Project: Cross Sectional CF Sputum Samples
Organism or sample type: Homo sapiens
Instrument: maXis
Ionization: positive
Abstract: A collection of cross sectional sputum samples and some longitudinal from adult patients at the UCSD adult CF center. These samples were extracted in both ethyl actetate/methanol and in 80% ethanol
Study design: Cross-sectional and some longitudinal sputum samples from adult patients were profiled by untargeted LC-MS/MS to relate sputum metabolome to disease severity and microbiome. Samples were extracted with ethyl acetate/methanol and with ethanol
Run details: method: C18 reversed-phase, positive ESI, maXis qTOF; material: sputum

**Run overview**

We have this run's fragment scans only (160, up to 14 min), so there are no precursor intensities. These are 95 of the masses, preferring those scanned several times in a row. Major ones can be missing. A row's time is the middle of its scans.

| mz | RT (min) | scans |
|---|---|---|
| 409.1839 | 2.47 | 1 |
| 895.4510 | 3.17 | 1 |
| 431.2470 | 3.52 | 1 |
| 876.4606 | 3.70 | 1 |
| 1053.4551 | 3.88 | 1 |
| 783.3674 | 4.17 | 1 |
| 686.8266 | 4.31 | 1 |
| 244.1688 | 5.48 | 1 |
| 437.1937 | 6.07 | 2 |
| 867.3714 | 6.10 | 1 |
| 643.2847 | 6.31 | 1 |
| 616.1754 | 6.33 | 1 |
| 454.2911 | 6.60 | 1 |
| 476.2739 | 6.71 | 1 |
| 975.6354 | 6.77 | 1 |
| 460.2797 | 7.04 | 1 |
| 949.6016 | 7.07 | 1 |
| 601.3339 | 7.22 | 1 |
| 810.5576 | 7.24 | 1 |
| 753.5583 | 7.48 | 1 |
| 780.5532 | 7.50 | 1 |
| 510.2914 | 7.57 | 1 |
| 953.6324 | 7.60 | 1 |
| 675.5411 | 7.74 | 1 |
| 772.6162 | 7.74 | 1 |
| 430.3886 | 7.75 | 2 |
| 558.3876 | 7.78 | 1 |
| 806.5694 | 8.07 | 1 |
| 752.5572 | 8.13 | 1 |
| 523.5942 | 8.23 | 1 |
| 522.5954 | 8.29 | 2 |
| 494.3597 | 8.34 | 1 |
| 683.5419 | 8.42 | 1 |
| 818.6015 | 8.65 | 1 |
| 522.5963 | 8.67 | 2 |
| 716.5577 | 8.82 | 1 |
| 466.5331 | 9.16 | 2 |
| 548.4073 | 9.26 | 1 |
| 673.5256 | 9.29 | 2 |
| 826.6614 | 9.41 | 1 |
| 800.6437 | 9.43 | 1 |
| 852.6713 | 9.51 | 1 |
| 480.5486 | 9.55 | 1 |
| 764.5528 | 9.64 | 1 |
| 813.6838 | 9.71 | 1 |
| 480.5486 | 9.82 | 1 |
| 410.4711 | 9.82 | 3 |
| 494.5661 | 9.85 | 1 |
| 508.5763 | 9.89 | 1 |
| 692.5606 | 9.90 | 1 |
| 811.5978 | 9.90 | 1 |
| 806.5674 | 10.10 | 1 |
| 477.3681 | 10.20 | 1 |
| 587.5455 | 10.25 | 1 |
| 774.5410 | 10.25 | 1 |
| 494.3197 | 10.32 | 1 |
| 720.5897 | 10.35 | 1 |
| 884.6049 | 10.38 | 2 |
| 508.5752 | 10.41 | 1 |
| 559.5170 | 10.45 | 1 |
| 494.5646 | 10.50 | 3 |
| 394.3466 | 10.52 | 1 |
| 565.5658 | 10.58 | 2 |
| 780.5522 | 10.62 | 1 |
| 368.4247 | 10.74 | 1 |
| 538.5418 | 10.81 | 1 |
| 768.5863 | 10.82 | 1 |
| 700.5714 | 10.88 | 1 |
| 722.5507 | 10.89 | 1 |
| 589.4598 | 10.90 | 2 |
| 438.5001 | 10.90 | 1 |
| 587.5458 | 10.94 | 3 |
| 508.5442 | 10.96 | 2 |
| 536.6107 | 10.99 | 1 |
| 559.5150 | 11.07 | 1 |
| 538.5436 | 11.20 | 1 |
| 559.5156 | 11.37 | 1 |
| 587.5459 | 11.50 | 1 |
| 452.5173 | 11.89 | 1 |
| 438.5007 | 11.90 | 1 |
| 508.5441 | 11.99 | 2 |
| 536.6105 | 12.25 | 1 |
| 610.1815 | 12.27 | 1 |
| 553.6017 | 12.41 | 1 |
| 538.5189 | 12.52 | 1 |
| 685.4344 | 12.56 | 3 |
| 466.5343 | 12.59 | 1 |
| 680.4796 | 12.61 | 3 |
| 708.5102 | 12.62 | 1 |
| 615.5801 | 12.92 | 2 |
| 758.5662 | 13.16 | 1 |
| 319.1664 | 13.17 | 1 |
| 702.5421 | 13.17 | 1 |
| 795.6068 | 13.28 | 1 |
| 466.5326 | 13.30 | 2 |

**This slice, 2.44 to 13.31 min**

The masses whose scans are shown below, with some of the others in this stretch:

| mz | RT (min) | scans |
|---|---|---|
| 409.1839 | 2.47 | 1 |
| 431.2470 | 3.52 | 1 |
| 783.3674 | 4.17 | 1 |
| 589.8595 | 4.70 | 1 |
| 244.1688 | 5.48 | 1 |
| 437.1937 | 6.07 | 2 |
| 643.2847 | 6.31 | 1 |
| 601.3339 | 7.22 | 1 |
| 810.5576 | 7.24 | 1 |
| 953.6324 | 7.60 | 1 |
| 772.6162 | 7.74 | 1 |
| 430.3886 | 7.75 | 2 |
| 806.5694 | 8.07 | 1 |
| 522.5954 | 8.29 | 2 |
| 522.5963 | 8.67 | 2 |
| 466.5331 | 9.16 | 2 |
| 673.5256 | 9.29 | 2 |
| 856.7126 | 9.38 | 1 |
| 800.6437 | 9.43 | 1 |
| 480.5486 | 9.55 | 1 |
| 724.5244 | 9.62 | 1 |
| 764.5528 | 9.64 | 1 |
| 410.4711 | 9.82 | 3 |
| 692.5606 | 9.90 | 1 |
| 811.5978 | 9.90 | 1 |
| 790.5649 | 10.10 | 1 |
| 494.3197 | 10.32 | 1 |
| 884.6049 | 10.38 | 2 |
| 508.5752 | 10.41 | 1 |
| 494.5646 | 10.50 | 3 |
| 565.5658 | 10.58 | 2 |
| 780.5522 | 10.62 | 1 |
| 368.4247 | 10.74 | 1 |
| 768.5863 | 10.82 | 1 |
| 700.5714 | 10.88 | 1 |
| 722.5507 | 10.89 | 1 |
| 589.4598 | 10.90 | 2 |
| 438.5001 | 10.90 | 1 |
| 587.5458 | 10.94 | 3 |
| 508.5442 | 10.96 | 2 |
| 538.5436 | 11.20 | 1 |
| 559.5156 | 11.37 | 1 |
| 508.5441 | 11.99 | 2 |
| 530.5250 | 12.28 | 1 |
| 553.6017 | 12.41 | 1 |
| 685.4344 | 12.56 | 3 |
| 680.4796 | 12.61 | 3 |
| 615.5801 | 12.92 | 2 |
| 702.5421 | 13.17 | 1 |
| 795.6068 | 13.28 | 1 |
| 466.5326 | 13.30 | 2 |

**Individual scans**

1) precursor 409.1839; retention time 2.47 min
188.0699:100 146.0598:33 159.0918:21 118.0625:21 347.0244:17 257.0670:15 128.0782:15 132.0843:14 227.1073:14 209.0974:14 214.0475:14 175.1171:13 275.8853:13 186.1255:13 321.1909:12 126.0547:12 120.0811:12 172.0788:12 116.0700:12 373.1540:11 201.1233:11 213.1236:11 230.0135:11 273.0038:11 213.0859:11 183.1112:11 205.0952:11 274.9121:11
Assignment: Tentative composition C22H25N4O4+. This spectrum alone may not be enough to confirm it.
Candidates, with the chance of each: 25% Tryptophan, NC(Cc1c[nH]c2ccccc12)C(=O)O as [2M+H]+ | 3% NCC(=O)NC(Cc1ccccc1)C(=O)NC(Cc1c[nH]c2ccccc12)C(=O)O as [M+H]+ | 72% none of these
Fragment ions: 116.0700 = C5H10NO2+ | 120.0811 = C8H10N+ | 126.0547 = C6H8NO2+ | 146.0598 = C9H8NO+ | 159.0918 = C10H11N2+ | 188.0699 = C11H10NO2+ | 201.1233 = C9H17N2O3+ | 209.0974 = C15H13O+ | 213.0859 = C9H13N2O4+ | 213.1236 = C10H17N2O3+ | 214.0475 = C10H6N4O2+• | 227.1073 = C15H15O2+ | 257.0670 = C12H9N4O3+

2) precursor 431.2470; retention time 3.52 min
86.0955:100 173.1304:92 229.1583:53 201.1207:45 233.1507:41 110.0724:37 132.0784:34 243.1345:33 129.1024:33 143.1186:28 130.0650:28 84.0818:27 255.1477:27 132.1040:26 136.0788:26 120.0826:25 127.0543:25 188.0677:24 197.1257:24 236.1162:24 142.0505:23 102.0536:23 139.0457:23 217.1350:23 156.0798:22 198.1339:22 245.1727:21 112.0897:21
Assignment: Fragments with one fitting formula: 143.1186 C7H15N2O+, 142.0505 C6H8NO3+, 130.0650 C9H8N+, 127.0543 C10H7+, 86.0955 C5H12N+, 84.0818 C5H10N+. Often a marker: 130.0650 (indole methylene), 86.0955 (leucine or isoleucine immonium), 84.0818 (lysine or pipecolate immonium); isomers are possible. No formula scored well. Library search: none.

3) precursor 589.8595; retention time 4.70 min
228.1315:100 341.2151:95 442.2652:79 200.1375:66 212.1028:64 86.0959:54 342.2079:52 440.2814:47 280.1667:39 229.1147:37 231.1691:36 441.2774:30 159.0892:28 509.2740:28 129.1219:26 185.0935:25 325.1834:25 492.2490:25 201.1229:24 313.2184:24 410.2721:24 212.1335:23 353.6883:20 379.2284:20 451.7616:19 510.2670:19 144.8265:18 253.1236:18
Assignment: Fragments with one fitting formula: 86.0959 C5H12N+. Often a marker: 86.0959 (leucine or isoleucine immonium); isomers are possible. No formula scored well. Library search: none.

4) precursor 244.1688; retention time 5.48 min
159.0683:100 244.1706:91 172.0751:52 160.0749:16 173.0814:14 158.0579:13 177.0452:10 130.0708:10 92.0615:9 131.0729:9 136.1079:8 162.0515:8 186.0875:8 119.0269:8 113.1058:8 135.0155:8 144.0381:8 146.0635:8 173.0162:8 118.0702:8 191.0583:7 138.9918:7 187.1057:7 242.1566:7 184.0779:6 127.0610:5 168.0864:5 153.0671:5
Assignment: Likely formula C16H21NO ([M+H]+, ion C16H22NO+). Class: Quinolines and derivatives.
Fragment ions: 159.0683 = C10H9NO+• | 160.0749 = C10H10NO+ loss of C6H12 | 172.0751 = C11H10NO+ loss of C5H12 | 244.1706 = C16H22NO+ precursor

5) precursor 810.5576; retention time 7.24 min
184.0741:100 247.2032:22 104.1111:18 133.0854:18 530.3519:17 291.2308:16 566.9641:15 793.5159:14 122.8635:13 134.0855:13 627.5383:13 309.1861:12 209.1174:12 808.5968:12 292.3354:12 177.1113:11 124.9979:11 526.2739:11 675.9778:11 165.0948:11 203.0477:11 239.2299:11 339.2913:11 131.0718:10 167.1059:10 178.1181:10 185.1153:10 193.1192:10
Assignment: Tentative composition C45H81NO9P+. A better scan would help confirm this.
Fragment ions: 131.0718 = C9H9N+• | 167.1059 = C10H15O2+ | 209.1174 = C12H17O3+ | 291.2308 = C19H31O2+ | 309.1861 = C21H25O2+ | 530.3519 = C32H51O4P+•

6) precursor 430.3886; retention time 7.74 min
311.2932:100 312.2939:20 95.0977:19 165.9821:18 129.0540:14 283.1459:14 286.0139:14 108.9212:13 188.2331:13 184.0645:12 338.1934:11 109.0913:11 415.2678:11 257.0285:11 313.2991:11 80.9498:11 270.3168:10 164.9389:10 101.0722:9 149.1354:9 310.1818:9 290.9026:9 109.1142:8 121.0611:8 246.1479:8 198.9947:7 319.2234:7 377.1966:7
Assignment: Tentative composition C25H52NO4+. Some main peaks are unassigned, so the spectrum may be mixed.

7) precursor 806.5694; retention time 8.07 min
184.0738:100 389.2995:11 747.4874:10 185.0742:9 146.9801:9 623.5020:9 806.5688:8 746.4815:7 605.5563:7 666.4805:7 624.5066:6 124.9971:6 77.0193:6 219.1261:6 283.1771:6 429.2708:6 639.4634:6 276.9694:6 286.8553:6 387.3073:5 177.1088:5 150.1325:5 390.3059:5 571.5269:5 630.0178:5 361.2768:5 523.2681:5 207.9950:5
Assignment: Likely formula C46H80NO8P ([M+H]+, ion C46H81NO8P+). Class: Glycerophospholipids.
Fragment ions: 387.3073 = C29H39+ | 806.5688 = C46H81NO8P+ precursor

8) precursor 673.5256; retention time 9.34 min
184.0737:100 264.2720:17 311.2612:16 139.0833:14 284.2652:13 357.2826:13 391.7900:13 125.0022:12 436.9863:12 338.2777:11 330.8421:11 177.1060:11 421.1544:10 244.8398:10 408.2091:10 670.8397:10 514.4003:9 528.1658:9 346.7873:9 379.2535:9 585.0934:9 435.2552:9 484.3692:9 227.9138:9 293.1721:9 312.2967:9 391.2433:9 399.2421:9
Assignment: Fragments are those of a sphingomyelin. Mass fits SM 32:2;O2, C37H73N2O6P, as [M+H]+.
Fragment ions: 514.4003 = C29H57NO4P+

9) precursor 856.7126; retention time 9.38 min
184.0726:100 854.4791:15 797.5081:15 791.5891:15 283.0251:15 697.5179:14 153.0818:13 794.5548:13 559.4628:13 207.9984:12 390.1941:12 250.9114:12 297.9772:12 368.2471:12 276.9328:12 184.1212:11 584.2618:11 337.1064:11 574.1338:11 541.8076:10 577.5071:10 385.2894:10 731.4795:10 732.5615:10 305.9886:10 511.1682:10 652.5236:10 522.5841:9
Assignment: Lipid: PC O-42:2 (C50H98NO7P, [M+H]+).
Fragment ions: 385.2894 = C29H37+ | 652.5236 = C35H75NO7P+

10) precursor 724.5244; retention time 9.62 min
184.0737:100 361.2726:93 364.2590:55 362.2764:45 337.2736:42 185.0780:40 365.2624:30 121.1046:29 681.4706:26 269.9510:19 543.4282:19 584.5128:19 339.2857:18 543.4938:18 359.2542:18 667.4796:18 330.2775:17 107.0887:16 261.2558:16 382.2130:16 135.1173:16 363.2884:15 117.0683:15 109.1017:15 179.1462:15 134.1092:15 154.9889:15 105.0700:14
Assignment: Likely formula C41H74NO7P ([M+H]+, ion C41H75NO7P+). Class: Glycerophospholipids.
Fragment ions: 105.0700 = C8H9+ | 109.1017 = C8H13+ | 135.1173 = C10H15+ | 154.9889 = C6H4O3P+ | 261.2558 = C19H33+ | 330.2775 = C22H36NO+ | 337.2736 = C21H37O3+ | 361.2726 = C23H37O3+ | 363.2884 = C23H39O3+ | 364.2590 = C18H39NO4P+ | 382.2130 = C20H33NO4P+ | 584.5128 = C35H71NO3P+ | 681.4706 = C38H68NO7P+•

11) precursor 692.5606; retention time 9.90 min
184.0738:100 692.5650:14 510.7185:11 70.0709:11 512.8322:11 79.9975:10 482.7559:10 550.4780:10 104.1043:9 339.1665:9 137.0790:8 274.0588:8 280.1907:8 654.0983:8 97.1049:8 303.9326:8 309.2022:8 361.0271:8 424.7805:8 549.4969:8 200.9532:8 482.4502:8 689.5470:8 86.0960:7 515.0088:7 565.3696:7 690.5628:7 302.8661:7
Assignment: ether phosphatidylcholine; PC O-30:0; C38H78NO7P; [M+H]+.
Fragment ions: 86.0960 = C5H12N+ | 280.1907 = C16H26NO3+ | 549.4969 = C32H70O4P+

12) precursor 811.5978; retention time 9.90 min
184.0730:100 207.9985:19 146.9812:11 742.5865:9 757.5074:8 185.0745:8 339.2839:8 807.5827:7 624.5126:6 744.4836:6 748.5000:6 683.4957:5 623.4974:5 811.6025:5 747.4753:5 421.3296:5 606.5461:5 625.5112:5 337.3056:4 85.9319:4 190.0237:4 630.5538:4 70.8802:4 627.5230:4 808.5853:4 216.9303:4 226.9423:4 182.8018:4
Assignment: Tentative composition C46H85NO8P+. What was isolated is the M+1 isotope of that ion.

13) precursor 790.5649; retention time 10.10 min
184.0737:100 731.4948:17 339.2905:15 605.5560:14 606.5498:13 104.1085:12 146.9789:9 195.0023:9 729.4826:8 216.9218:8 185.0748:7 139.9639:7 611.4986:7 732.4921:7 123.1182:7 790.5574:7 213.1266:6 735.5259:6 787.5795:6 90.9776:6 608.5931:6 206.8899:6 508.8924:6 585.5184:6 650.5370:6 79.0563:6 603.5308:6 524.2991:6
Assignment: Tentative composition C44H82NNaO7P+. This ion alone may not settle the call.
Fragment ions: 195.0023 = C3H9NaO6P+ | 213.1266 = C15H17O+ | 339.2905 = C21H39O3+ | 605.5560 = C42H71NO+• | 731.4948 = C41H73NaO7P+ loss of C3H9N | 732.4921 = C40H72NNaO7P+ loss of C4H10 | 735.5259 = C41H77NaO7P+ loss of C3H5N

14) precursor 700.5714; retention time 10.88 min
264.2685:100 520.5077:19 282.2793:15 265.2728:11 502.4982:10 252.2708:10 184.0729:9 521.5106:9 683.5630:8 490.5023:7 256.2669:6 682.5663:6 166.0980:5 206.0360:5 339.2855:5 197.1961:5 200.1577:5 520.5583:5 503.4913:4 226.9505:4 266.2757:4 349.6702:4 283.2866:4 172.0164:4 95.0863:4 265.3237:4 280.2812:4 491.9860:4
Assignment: Lipid: HexCer 18:1;O2/16:0 (C40H77NO8, [M+H]+).
Fragment ions: 264.2685 = C18H34N+ | 282.2793 = C18H36NO+ | 502.4982 = C34H64NO+ | 520.5077 = C34H66NO2+

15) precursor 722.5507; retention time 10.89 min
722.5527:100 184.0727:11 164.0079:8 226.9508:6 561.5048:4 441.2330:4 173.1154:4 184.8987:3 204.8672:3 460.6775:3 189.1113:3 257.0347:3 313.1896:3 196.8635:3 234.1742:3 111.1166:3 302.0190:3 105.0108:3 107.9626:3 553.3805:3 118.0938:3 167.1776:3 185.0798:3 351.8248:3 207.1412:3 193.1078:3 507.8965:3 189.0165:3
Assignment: Comes out with scan 14, and the two masses fit one molecule, C40H77NO8, as [M+H]+ there and [M+Na]+ here. Going by this scan only: Fragments with one fitting formula: 111.1166 C8H15+. No formula scored well. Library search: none.

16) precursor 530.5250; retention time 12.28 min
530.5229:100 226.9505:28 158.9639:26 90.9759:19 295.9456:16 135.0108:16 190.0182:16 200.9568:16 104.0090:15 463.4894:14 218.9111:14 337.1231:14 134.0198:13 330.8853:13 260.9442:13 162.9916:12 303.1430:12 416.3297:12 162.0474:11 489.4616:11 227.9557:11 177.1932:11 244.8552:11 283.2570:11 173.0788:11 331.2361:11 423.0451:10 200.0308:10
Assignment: Tentative composition C34H69NNaO+. This ion alone may not settle the call. Some main peaks are unassigned, so the spectrum may be mixed.

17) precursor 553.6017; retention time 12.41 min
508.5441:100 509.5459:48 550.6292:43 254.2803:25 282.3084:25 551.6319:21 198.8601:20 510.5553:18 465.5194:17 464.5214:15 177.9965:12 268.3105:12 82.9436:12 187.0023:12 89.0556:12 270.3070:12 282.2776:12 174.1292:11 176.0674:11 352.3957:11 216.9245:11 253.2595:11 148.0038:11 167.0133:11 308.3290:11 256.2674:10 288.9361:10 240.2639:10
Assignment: Precursor loses C2H7N to 508.5441. No formula scored well. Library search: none.

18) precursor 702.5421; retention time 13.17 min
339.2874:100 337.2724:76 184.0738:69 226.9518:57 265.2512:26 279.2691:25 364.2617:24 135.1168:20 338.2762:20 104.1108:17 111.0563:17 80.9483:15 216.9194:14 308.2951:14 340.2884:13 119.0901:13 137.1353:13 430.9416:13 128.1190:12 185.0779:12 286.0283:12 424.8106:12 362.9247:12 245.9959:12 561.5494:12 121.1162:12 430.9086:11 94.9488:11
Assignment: Tentative composition C39H77NO7P+. Class: Glycerophospholipids.
Fragment ions: 135.1168 = C10H15+ | 265.2512 = C18H33O+ | 279.2691 = C19H35O+ | 308.2951 = C20H38NO+ | 337.2724 = C21H37O3+ | 339.2874 = C21H39O3+

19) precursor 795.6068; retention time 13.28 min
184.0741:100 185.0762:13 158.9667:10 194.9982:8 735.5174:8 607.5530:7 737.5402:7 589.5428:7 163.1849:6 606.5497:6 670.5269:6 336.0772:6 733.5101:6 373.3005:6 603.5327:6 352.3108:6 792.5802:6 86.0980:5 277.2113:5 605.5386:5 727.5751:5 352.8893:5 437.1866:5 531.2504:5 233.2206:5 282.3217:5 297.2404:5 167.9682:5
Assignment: Tentatively the lipid PC O-38:5 (C46H84NO7P, [M+H]+). What was isolated is the M+1 isotope of that ion.

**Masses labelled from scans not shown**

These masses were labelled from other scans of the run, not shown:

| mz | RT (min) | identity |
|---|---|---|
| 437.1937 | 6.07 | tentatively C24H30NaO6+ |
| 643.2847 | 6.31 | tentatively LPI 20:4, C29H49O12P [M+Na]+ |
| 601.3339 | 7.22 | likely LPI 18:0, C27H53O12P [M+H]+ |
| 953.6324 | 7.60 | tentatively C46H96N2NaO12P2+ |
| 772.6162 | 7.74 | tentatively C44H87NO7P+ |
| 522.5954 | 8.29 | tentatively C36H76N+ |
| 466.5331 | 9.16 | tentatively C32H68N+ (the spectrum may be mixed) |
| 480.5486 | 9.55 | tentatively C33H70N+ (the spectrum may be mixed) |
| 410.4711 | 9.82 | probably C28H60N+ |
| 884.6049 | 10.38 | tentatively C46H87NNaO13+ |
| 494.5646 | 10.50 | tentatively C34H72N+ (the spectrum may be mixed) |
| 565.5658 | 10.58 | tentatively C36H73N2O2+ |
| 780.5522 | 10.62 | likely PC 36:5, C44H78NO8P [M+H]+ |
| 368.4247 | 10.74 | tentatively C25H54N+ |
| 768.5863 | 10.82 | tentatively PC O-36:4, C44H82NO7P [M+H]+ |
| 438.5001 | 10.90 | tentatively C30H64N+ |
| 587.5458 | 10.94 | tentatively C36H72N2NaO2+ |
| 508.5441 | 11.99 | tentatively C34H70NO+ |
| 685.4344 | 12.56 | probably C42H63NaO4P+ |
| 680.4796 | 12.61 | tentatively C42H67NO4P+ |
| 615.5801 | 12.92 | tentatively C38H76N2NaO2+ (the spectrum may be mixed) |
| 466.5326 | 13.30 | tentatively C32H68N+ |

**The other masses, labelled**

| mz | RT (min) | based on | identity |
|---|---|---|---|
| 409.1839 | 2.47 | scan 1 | tentatively C22H25N4O4+ |
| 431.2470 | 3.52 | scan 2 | unknown |
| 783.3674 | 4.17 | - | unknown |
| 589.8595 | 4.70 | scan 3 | unknown |
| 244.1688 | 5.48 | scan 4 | probably C16H21NO [M+H]+ |
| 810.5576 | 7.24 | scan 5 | tentatively C45H81NO9P+ |
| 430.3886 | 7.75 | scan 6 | tentatively C25H52NO4+ (the spectrum may be mixed) |
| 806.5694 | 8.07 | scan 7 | probably C46H80NO8P [M+H]+ |
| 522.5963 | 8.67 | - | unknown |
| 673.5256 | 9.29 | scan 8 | SM 32:2;O2, C37H73N2O6P [M+H]+ |
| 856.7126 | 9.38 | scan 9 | PC O-42:2, C50H98NO7P [M+H]+ |
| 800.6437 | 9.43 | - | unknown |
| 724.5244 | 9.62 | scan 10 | probably C41H74NO7P [M+H]+ |
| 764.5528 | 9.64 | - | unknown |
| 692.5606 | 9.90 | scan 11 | PC O-30:0, C38H78NO7P [M+H]+ |
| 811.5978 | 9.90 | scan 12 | perhaps an isotope peak of C46H85NO8P+ |
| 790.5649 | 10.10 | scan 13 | tentatively C44H82NNaO7P+ |
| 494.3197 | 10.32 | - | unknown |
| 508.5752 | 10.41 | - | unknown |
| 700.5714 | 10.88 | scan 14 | HexCer 18:1;O2/16:0, C40H77NO8 [M+H]+ |
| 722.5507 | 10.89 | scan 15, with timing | probably [M+Na]+ of the molecule that gives 700.5714 (HexCer 18:1;O2/16:0) |
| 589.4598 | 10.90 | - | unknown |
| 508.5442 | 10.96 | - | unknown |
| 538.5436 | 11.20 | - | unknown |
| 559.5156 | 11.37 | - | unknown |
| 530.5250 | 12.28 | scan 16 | tentatively C34H69NNaO+ (the spectrum may be mixed) |
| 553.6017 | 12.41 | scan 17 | unknown |
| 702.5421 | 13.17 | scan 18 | tentatively C39H77NO7P+ |
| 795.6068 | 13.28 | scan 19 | perhaps an isotope peak of C46H85NO7P+ |

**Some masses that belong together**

- At 10.88 min, 2 masses probably come from one molecule, HexCer 18:1;O2/16:0 (C40H77NO8): 700.5714 [M+H]+ and 722.5507 [M+Na]+.